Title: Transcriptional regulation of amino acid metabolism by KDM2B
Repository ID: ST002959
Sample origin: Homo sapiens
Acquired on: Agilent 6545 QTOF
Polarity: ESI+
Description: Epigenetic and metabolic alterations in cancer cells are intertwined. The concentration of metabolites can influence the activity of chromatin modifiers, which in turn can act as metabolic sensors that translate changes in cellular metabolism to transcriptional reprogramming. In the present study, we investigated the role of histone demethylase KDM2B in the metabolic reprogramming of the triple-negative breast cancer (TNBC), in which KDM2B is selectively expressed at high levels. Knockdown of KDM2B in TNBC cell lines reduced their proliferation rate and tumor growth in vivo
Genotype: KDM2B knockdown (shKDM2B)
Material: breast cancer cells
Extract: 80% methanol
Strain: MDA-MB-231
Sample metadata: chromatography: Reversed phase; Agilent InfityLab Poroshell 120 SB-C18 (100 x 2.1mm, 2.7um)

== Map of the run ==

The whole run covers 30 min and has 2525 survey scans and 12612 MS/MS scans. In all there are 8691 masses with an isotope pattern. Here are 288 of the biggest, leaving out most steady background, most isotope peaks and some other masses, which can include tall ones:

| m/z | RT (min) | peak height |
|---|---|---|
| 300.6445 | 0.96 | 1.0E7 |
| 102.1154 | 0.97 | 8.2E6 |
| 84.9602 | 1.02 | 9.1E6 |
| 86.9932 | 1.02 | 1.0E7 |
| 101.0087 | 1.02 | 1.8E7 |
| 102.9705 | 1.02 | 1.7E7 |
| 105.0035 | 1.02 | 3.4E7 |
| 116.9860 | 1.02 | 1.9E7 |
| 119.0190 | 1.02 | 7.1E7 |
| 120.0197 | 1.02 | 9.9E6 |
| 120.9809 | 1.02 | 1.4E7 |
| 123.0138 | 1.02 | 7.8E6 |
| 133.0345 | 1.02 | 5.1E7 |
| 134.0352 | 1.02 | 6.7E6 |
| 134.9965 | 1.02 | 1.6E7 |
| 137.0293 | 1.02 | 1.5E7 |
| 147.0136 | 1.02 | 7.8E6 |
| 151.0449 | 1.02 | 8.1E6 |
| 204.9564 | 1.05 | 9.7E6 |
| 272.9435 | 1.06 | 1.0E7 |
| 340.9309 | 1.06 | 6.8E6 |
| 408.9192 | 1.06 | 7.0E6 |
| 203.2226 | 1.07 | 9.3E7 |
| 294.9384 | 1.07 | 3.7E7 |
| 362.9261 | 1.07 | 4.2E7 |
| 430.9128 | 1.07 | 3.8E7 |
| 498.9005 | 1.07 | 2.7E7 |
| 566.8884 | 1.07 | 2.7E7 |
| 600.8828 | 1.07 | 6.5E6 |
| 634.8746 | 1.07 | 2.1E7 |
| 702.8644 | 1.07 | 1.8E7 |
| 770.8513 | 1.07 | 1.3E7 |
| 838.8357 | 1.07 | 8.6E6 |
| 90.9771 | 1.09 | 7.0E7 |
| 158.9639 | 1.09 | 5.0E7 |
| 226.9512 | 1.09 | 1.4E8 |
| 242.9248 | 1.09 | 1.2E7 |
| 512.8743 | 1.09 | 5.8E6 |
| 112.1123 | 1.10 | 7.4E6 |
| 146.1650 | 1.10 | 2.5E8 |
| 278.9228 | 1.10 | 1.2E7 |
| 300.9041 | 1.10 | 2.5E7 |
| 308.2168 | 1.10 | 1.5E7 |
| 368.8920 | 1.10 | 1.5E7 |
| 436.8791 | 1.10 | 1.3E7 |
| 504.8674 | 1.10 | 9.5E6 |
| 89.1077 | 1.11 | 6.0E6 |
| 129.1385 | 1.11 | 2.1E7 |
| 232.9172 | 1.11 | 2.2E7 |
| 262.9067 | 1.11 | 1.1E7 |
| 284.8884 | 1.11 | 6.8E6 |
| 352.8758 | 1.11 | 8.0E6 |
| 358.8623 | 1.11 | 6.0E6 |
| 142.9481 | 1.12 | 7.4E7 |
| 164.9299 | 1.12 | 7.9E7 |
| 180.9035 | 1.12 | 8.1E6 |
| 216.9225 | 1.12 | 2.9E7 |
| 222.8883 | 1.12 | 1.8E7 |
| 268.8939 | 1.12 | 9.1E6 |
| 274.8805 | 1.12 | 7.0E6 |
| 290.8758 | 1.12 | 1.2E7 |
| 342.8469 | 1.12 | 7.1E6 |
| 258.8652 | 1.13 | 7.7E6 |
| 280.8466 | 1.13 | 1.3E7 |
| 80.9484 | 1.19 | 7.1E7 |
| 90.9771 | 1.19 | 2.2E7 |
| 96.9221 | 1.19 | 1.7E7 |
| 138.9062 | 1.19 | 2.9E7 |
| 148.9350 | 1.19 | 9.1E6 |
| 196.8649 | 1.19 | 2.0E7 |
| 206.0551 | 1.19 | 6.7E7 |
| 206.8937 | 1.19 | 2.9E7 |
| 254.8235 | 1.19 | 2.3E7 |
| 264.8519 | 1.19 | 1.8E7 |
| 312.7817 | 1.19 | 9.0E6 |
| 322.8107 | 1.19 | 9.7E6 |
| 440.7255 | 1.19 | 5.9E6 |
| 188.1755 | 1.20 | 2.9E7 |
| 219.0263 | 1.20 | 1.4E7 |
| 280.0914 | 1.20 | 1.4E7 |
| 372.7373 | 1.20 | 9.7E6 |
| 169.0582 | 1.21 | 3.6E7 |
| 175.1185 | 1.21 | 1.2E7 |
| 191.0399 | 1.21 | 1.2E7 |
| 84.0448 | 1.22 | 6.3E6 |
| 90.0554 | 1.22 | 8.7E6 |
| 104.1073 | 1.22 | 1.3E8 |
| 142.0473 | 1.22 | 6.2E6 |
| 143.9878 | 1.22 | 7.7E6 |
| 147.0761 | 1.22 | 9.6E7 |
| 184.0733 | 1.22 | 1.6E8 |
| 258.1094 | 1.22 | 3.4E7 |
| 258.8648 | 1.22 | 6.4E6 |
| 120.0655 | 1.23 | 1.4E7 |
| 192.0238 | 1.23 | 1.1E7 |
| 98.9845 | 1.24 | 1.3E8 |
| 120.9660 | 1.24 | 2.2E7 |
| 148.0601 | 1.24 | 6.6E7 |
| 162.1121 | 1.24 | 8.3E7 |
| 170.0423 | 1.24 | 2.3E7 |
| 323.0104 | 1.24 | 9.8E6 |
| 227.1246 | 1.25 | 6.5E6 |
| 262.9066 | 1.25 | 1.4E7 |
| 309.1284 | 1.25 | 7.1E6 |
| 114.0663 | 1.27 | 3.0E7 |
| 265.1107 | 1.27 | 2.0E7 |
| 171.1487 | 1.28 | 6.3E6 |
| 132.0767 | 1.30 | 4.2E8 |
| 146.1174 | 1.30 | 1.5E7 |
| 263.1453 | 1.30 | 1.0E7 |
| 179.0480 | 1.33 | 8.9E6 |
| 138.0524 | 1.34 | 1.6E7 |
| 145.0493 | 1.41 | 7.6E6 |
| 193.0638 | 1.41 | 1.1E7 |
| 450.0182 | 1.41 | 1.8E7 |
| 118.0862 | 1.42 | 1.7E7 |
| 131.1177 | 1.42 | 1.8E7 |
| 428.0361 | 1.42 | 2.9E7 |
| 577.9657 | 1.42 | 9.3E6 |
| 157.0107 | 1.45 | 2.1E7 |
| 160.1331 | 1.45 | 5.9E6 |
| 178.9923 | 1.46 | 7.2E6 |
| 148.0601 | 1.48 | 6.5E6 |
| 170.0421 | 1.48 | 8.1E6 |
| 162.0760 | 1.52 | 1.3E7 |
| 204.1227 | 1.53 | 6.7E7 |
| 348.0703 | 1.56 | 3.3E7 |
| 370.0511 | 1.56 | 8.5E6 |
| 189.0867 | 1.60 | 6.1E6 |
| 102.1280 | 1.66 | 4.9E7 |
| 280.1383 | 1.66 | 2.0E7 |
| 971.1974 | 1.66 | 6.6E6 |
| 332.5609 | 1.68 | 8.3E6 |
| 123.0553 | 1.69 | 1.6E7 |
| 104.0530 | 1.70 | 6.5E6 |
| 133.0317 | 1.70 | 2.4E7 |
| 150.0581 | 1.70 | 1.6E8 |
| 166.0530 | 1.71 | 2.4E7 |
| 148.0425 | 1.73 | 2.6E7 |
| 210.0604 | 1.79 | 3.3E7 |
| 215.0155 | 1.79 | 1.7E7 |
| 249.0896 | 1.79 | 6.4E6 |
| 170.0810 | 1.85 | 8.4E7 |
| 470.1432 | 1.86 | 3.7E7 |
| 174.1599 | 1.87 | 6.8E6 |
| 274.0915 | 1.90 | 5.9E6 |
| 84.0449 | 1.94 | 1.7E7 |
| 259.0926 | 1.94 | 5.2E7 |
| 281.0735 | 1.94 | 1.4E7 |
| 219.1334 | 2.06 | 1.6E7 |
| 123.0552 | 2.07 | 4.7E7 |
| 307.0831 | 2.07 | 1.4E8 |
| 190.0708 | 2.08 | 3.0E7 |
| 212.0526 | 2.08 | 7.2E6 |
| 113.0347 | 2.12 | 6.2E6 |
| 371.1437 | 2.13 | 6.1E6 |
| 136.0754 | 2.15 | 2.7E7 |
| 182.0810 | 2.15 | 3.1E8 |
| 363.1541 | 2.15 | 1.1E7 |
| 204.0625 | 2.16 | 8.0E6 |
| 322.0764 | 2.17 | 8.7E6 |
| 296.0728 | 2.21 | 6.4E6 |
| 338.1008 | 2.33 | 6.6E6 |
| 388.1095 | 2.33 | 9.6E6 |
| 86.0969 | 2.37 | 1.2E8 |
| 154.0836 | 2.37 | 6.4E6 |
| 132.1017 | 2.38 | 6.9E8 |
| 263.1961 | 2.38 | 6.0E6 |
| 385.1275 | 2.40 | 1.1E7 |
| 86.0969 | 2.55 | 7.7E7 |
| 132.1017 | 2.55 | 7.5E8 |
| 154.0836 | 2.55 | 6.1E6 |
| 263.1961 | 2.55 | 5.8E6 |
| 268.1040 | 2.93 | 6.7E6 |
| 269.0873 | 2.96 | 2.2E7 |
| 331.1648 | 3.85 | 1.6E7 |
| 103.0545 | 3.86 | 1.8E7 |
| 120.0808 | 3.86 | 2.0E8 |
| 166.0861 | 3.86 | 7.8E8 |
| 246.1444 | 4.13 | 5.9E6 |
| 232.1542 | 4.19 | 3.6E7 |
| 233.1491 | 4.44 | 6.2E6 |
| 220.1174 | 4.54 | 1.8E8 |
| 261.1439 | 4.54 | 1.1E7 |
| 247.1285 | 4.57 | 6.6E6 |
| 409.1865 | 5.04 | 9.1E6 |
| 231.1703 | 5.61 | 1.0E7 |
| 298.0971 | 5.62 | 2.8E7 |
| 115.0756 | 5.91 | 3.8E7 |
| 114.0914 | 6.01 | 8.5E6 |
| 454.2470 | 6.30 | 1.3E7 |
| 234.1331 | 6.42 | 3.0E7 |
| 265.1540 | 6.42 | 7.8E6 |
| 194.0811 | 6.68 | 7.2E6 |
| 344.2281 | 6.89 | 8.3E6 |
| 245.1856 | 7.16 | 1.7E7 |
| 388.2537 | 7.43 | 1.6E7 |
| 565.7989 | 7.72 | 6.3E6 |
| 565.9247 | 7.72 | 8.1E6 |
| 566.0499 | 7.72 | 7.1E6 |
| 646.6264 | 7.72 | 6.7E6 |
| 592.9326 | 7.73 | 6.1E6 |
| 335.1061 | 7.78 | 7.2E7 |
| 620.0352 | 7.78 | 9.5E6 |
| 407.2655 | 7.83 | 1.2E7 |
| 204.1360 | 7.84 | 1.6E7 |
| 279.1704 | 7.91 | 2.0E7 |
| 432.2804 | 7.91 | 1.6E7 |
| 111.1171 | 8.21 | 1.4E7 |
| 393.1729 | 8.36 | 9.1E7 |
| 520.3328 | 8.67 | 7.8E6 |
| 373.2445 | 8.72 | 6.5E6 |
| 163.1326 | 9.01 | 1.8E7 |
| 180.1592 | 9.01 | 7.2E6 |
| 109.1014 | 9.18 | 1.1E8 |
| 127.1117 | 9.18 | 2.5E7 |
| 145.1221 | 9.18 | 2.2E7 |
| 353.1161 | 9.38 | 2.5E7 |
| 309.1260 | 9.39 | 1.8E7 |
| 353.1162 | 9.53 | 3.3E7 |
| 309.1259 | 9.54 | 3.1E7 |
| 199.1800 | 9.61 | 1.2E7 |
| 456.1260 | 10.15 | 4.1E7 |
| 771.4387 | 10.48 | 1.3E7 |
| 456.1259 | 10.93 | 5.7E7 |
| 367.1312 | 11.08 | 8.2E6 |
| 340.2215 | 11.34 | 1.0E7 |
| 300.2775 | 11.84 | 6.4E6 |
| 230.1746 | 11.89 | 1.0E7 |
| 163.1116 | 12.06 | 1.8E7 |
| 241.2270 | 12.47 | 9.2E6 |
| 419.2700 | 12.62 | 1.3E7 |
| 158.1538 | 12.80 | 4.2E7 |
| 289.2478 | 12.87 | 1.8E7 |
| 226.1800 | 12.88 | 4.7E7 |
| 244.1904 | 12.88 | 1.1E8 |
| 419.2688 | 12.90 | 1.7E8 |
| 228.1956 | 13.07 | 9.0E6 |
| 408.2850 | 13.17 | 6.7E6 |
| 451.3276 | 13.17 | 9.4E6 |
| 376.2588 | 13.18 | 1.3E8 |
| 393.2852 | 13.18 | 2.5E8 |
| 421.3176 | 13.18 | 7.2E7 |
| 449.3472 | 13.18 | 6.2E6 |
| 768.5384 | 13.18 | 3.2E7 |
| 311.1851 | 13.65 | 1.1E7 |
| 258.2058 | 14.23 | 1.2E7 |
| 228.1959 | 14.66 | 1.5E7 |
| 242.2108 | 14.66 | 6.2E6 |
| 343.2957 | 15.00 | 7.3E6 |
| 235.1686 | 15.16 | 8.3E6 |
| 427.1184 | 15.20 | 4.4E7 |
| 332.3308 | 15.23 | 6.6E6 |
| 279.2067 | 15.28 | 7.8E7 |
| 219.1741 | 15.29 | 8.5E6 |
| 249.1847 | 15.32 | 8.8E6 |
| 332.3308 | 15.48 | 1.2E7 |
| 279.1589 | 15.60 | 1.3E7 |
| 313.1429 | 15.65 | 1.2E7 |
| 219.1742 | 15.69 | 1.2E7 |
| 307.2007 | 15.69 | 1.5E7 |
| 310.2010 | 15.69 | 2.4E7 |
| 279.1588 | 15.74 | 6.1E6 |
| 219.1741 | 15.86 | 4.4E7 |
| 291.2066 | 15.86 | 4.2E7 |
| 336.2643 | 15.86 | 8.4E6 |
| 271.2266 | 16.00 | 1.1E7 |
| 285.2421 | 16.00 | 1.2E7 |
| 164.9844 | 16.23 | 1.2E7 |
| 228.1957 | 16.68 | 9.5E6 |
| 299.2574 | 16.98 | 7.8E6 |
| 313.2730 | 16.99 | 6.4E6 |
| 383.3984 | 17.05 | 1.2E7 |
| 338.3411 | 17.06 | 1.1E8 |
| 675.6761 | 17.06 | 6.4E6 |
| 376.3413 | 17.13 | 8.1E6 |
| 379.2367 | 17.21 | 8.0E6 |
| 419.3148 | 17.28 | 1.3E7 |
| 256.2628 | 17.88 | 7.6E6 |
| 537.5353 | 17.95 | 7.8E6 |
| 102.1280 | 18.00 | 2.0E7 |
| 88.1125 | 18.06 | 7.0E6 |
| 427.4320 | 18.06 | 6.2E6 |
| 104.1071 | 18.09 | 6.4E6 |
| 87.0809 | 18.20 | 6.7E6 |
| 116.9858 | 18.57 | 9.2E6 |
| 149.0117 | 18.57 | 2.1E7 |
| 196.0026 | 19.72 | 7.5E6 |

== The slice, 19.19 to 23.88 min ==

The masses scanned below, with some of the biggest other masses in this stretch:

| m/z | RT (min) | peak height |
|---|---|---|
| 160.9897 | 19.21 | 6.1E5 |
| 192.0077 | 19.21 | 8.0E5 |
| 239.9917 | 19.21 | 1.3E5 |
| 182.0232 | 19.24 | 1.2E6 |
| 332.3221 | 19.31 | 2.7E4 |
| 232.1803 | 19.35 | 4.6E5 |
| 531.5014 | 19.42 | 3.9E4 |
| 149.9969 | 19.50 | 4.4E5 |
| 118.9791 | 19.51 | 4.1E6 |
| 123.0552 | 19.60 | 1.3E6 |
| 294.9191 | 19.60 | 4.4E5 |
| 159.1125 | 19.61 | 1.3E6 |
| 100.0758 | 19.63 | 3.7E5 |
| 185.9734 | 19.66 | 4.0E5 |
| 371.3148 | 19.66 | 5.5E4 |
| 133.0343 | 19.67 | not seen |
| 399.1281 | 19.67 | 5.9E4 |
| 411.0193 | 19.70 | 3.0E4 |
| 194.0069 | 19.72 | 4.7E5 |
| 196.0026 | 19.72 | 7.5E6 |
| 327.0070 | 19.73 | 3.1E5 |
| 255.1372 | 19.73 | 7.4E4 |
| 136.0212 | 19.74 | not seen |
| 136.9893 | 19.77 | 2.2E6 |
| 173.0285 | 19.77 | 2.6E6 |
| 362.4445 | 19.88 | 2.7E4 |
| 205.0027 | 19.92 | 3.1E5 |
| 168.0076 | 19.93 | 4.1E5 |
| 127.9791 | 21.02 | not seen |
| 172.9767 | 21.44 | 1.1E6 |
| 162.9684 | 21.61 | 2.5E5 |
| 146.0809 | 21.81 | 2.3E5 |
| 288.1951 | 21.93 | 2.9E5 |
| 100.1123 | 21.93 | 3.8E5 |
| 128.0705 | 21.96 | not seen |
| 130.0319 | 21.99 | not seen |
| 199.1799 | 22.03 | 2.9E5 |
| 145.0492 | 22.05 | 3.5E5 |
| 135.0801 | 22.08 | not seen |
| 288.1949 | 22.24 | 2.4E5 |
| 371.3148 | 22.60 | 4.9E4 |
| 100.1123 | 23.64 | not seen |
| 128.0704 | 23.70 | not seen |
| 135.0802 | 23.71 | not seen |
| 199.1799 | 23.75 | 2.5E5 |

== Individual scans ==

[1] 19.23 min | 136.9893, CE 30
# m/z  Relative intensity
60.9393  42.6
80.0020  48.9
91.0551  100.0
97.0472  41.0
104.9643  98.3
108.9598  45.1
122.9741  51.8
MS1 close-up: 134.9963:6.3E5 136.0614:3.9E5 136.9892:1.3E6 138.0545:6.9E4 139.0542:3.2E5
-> Reads as inorganic or metal-containing ion. A better scan would help confirm this. (p = 0.78)

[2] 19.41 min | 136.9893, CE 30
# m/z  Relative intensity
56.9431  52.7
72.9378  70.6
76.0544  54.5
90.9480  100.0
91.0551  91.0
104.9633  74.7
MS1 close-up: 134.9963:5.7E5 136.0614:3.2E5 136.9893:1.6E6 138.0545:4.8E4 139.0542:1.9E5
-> Reads as inorganic or metal-containing ion. (p = 0.80)

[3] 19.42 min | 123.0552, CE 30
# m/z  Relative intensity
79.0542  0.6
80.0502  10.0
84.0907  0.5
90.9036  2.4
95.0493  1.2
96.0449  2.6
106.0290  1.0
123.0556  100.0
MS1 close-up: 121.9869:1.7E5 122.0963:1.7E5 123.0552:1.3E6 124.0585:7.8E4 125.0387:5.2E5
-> [M+H]+ of C6H6N2O; best candidate, uncertain: Nicotinamide, NC(=O)c1cccnc1. (p = 0.54).
Peak assignments: 80.0502 C5H6N+ (HNCO lost); 96.0449 C5H6NO+ (HCN lost); 106.0290 C6H4NO+ (NH3 lost); 123.0556 C6H7N2O+ (precursor)
Candidates for C6H6N2O [M+H]+, with the chance of each: Nicotinamide, NC(=O)c1cccnc1 (0.54); Isonicotinamide, NC(=O)c1ccncc1 (0.05); other (0.41)

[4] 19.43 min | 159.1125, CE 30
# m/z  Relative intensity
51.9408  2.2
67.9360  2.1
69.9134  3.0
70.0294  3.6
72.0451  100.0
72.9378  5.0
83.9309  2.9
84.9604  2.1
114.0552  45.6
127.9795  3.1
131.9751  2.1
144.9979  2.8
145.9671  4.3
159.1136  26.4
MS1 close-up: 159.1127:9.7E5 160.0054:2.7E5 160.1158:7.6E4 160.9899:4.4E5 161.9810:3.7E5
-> Tentatively N,N-dimethylmorpholine-4-carboxamide, CN(C)C(=O)N1CCOCC1 or a related isomer (C7H14N2O2, [M+H]+). (p = 0.51).
Peak assignments: 72.0451 C3H6NO+ (C4H9NO lost); 114.0552 C5H8NO2+ (C2H7N lost); 159.1136 C7H15N2O2+ (precursor)
Candidates for C7H14N2O2 [M+H]+, with the chance of each: N,N-dimethylmorpholine-4-carboxamide, CN(C)C(=O)N1CCOCC1 (0.47); other (0.53)

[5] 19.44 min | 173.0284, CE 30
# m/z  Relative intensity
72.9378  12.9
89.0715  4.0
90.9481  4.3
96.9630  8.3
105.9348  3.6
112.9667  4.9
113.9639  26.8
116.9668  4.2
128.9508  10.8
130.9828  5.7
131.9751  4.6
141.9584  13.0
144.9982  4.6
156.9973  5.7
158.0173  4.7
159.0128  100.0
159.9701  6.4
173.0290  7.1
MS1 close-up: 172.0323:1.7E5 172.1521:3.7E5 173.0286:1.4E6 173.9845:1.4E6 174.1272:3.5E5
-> Reads as inorganic or metal-containing ion. (p = 0.80)

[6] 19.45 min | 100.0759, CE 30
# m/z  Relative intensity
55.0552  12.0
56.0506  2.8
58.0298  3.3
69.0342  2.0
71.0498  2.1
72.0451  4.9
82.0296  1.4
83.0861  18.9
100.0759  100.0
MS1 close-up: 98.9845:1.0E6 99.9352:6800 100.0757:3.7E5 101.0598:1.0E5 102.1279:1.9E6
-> Best ion formula, uncertain: C5H10NO+. A better scan would help confirm this. (p = 0.84).
Peak assignments: 55.0552 C4H7+ (CH3NO lost); 56.0506 C3H6N+ (C2H4O lost); 58.0298 C2H4NO+ (C3H6 lost); 69.0342 C4H5O+ (CH5N lost); 71.0498 C4H7O+ (CH3N lost); 72.0451 C3H6NO+ (C2H4 lost); 100.0759 C5H10NO+ (precursor)

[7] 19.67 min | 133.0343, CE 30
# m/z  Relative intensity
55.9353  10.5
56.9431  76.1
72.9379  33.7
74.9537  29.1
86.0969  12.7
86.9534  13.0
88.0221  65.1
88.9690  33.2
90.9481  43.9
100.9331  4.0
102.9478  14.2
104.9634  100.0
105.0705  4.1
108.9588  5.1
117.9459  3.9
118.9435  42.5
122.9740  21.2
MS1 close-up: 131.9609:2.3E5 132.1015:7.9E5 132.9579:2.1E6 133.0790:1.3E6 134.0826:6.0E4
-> Reads as inorganic or metal-containing ion. (p = 0.80)

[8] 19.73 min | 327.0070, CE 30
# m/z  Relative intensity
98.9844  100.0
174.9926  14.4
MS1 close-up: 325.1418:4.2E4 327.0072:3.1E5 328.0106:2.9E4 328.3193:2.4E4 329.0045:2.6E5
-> Best ion formula, uncertain: C9H19Cl3O4P+. (p = 0.54)

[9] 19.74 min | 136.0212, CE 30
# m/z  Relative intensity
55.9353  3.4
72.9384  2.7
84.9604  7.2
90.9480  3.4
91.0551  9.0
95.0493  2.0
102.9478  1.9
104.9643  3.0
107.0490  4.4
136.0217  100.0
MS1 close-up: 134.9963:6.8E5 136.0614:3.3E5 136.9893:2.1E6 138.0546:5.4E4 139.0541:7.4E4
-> No formula scored well. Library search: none.

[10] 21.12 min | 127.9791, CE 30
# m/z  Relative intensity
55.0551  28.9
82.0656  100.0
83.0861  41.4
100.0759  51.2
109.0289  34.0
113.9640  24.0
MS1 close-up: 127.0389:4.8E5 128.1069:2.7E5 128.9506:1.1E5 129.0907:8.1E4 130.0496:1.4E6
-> No formula scored well. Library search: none.

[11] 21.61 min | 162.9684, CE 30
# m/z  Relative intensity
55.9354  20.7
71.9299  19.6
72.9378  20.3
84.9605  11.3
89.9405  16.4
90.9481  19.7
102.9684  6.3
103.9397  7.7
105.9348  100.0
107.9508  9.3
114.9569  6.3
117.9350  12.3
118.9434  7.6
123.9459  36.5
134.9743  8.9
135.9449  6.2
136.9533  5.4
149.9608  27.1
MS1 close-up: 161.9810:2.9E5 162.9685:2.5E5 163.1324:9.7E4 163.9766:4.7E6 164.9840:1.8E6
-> Reads as inorganic or metal-containing ion. (p = 0.80)

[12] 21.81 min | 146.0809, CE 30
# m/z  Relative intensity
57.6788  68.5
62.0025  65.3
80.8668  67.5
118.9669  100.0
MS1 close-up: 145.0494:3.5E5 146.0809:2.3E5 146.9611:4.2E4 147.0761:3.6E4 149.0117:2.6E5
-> Ion formula C6H12NO3+; adduct and structure open. A better scan would help confirm this. Some main peaks are unassigned, so the spectrum may be mixed.

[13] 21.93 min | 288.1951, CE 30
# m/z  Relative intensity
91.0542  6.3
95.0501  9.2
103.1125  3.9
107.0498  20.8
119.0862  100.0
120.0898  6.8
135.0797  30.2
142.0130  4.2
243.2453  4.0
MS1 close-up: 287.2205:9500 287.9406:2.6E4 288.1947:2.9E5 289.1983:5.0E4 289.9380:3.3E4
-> Ion C18H26NO2+, likely [M+NH4]+ of C18H22O2; structure open. (p = 0.98). Class: Benzene and substituted derivatives.
Peak assignments: 91.0542 C7H7+; 95.0501 C6H7O+; 107.0498 C7H7O+; 119.0862 C9H11+
Candidates for C18H22O2 [M+NH4]+, with the chance of each: Dicumyl peroxide, CC(C)(OOC(C)(C)c1ccccc1)c1ccccc1 (0.10); other (0.90)

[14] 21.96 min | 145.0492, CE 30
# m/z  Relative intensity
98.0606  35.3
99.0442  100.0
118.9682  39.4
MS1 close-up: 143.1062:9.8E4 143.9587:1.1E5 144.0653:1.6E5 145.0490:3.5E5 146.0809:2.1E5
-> Ion formula C6H9O4+; adduct and structure open. Possibly formed in the source. (p = 1.00).
Peak assignments: 99.0442 C5H7O2+ (CH2O2 lost)

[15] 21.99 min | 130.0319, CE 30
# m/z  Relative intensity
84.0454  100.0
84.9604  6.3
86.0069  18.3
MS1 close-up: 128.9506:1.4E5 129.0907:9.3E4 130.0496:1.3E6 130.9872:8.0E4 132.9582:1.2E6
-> Ion formula C5H8NOS+; adduct and structure open. Possibly formed in the source. (p = 1.00).
Peak assignments: 84.0454 C4H6NO+ (CH2S lost); 86.0069 C3H4NS+ (C2H4O lost)

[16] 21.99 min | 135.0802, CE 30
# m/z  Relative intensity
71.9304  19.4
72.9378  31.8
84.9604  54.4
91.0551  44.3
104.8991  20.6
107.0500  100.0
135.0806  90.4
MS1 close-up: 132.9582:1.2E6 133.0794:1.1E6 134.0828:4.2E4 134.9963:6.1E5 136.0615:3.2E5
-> Ion formula C9H11O+; adduct and structure open. (p = 0.99).
Peak assignments: 91.0551 C7H7+ (C2H4O lost); 107.0500 C7H7O+ (C2H4 lost); 135.0806 C9H11O+ (precursor)

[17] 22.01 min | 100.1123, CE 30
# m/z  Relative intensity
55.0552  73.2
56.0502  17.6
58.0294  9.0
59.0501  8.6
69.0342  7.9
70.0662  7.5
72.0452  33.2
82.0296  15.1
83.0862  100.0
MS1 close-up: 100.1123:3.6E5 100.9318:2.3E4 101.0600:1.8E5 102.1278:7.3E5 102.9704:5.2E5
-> Ion C6H14N+, likely [M+H]+ of C6H13N; structure open. (p = 0.96).
Peak assignments: 55.0552 C4H7+ (C2H7N lost); 56.0502 C3H6N+ (C3H8 lost); 70.0662 C4H8N+ (C2H6 lost); 83.0862 C6H11+ (NH3 lost)
Candidates for C6H13N [M+H]+, with the chance of each: Cyclohexylamine, NC1CCCCC1 (0.43); other (0.57)

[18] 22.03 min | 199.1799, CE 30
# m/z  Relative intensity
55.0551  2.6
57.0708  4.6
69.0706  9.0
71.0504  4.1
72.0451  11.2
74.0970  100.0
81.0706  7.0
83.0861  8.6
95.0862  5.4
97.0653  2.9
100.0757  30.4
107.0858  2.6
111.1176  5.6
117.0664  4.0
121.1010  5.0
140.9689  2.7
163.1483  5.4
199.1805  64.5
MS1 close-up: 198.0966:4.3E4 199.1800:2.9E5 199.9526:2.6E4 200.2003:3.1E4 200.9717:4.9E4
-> Ion C11H23N2O+, likely [M+H]+ of C11H22N2O; structure open. (p = 0.97).
Peak assignments: 57.0708 C4H9+; 69.0706 C5H9+; 72.0451 C3H6NO+; 74.0970 C4H12N+; 81.0706 C6H9+; 83.0861 C6H11+; 95.0862 C7H11+; 100.0757 C5H10NO+ (C6H13N lost); 111.1176 C8H15+ (C3H8N2O lost); 121.1010 C9H13+; 199.1805 C11H23N2O+ (precursor)
Candidates for C11H22N2O [M+H]+, with the chance of each: 3-cyclohexyl-1,1-diethylurea, CCN(CC)C(=O)NC1CCCCC1 (0.27); other (0.73)

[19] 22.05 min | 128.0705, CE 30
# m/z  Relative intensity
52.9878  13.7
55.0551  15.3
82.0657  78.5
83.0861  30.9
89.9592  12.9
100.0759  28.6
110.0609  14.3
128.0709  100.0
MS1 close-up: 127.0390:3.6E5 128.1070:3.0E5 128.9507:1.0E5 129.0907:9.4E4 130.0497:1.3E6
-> Ion formula C6H10NO2+; adduct and structure open. (p = 1.00). Class: Carboxylic acids and derivatives.
Peak assignments: 55.0551 C4H7+ (C2H3NO2 lost); 82.0657 C5H8N+ (CH2O2 lost); 100.0759 C5H10NO+ (CO lost); 110.0609 C6H8NO+ (H2O lost); 128.0709 C6H10NO2+ (precursor)

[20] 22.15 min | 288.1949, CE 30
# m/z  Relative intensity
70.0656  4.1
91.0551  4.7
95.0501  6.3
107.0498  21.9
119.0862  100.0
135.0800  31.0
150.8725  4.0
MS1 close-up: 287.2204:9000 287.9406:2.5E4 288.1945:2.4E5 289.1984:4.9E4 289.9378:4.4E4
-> Ion C18H26NO2+, likely [M+NH4]+ of C18H22O2; structure open. (p = 0.98). Class: Benzene and substituted derivatives.
Peak assignments: 91.0551 C7H7+; 95.0501 C6H7O+; 107.0498 C7H7O+; 119.0862 C9H11+; 135.0800 C9H11O+
Candidates for C18H22O2 [M+NH4]+, with the chance of each: Dicumyl peroxide, CC(C)(OOC(C)(C)c1ccccc1)c1ccccc1 (0.10); other (0.90)

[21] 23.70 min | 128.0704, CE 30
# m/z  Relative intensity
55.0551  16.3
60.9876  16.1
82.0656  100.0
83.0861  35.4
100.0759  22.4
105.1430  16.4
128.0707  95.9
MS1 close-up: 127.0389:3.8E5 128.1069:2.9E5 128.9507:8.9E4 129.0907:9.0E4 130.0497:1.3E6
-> Ion formula C6H10NO2+; adduct and structure open. (p = 1.00).
Peak assignments: 55.0551 C4H7+ (C2H3NO2 lost); 82.0656 C5H8N+ (CH2O2 lost); 100.0759 C5H10NO+ (CO lost); 128.0707 C6H10NO2+ (precursor)
Candidates, with the chance of each: O=C(O)C1=NCCCC1 as [M+H]+ (0.17); Isoguvacine, O=C(O)C1=CCNCC1 as [M+H]+ (0.07); O=C(O)C1CCC(O)CN1 as [M+H-H2O]+ (0.04); 4-Methylene-proline, C=C1CNC(C(=O)O)C1 as [M+H]+ (0.04); other (0.68)

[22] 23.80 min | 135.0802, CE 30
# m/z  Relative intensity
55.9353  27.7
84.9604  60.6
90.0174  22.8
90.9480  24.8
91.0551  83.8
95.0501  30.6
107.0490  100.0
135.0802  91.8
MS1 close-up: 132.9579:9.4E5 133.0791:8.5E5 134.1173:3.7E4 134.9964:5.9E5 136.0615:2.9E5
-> Ion formula C9H11O+; adduct and structure open. (p = 1.00).
Peak assignments: 91.0551 C7H7+ (C2H4O lost); 95.0501 C6H7O+ (C3H4 lost); 107.0490 C7H7O+ (C2H4 lost); 135.0802 C9H11O+ (precursor)

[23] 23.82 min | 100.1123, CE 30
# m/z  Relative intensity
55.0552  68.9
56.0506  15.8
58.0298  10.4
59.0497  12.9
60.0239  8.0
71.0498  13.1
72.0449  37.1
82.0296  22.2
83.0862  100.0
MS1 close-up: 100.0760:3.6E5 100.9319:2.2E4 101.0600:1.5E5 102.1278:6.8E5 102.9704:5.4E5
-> Ion C6H14N+, likely [M+H]+ of C6H13N; structure open. (p = 0.96).
Peak assignments: 55.0552 C4H7+ (C2H7N lost); 56.0506 C3H6N+ (C3H8 lost); 83.0862 C6H11+ (NH3 lost)
Candidates for C6H13N [M+H]+, with the chance of each: Cyclohexylamine, NC1CCCCC1 (0.43); other (0.57)

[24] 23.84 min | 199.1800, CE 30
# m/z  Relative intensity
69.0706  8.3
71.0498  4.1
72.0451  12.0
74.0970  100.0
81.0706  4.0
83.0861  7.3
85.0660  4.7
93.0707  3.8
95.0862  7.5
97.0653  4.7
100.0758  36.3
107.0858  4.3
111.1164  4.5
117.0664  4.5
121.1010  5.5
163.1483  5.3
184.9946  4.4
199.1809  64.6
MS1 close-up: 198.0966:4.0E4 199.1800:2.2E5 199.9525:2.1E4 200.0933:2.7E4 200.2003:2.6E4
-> Ion C11H23N2O+, likely [M+H]+ of C11H22N2O; structure open. (p = 0.96). Class: Organic carbonic acids and derivatives.
Peak assignments: 69.0706 C5H9+; 71.0498 C4H7O+; 72.0451 C3H6NO+; 74.0970 C4H12N+; 81.0706 C6H9+; 83.0861 C6H11+; 85.0660 C5H9O+; 95.0862 C7H11+; 97.0653 C6H9O+; 100.0758 C5H10NO+ (C6H13N lost); 107.0858 C8H11+; 111.1164 C8H15+ (C3H8N2O lost); 121.1010 C9H13+; 199.1809 C11H23N2O+ (precursor)
Candidates for C11H22N2O [M+H]+, with the chance of each: 3-cyclohexyl-1,1-diethylurea, CCN(CC)C(=O)NC1CCCCC1 (0.26); other (0.74)

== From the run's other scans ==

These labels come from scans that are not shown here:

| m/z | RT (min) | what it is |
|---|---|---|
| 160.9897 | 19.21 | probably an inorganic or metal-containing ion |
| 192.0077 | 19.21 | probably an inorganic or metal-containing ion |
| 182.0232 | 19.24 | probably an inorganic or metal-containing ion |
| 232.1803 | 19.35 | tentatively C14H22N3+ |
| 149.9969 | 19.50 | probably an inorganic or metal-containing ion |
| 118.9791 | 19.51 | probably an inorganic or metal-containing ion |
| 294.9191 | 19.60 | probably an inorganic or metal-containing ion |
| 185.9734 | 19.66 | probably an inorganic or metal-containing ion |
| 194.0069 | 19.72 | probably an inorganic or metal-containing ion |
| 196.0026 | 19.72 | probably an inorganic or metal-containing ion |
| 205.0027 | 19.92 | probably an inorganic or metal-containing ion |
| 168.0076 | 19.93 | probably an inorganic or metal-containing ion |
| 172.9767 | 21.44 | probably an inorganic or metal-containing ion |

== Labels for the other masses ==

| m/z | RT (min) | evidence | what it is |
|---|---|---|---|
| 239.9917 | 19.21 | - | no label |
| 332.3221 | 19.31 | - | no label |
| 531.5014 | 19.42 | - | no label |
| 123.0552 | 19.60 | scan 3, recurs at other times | tentatively Nicotinamide, C6H6N2O [M+H]+ (perhaps background, or a peak's tail) |
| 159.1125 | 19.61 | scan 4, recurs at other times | tentatively N,N-dimethylmorpholine-4-carboxamide or an isomer, C7H14N2O2 [M+H]+ (perhaps background, or a peak's tail) |
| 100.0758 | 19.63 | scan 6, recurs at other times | tentatively C5H10NO+ (perhaps background, or a peak's tail) |
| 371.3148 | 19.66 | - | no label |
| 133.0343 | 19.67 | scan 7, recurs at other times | probably an inorganic or metal-containing ion (not in the survey scan, so doubtful) (perhaps background, or a peak's tail) |
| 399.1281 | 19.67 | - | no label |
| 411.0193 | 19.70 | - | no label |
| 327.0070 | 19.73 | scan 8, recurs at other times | tentatively C9H19Cl3O4P+ (perhaps background, or a peak's tail) |
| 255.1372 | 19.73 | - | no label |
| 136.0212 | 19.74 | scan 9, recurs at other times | no label (perhaps background, or a peak's tail) |
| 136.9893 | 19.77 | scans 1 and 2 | probably an inorganic or metal-containing ion |
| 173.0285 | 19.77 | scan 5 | probably an inorganic or metal-containing ion |
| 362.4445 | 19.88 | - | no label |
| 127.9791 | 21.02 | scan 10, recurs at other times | no label (perhaps background, or a peak's tail) |
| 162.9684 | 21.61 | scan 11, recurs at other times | probably an inorganic or metal-containing ion (perhaps background, or a peak's tail) |
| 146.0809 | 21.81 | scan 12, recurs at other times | probably C6H12NO3+ (the spectrum may be mixed) (perhaps background, or a peak's tail) |
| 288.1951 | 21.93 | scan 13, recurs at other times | probably C18H22O2 [M+NH4]+ (perhaps background, or a peak's tail) |
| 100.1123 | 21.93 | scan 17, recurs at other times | probably C6H13N [M+H]+ (perhaps background, or a peak's tail) |
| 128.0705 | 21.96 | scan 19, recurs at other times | C6H10NO2+ (not in the survey scan, so doubtful) (perhaps background, or a peak's tail) |
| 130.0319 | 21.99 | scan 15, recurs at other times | C5H8NOS+ (not in the survey scan, so doubtful) (perhaps background, or a peak's tail) |
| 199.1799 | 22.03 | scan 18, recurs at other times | probably C11H22N2O [M+H]+ (perhaps background, or a peak's tail) |
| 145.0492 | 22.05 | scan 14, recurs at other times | C6H9O4+ (perhaps background, or a peak's tail) |
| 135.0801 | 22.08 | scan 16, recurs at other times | C9H11O+ (not in the survey scan, so doubtful) (perhaps background, or a peak's tail) |
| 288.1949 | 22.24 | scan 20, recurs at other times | probably C18H22O2 [M+NH4]+ (perhaps background, or a peak's tail) |
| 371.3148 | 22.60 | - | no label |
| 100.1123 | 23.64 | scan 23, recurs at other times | probably C6H13N [M+H]+ (not in the survey scan, so doubtful) (perhaps background, or a peak's tail) |
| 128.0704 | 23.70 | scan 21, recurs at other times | C6H10NO2+ (not in the survey scan, so doubtful) (perhaps background, or a peak's tail) |
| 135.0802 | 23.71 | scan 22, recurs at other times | C9H11O+ (not in the survey scan, so doubtful) (perhaps background, or a peak's tail) |
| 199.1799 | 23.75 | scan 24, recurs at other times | probably C11H22N2O [M+H]+ (perhaps background, or a peak's tail) |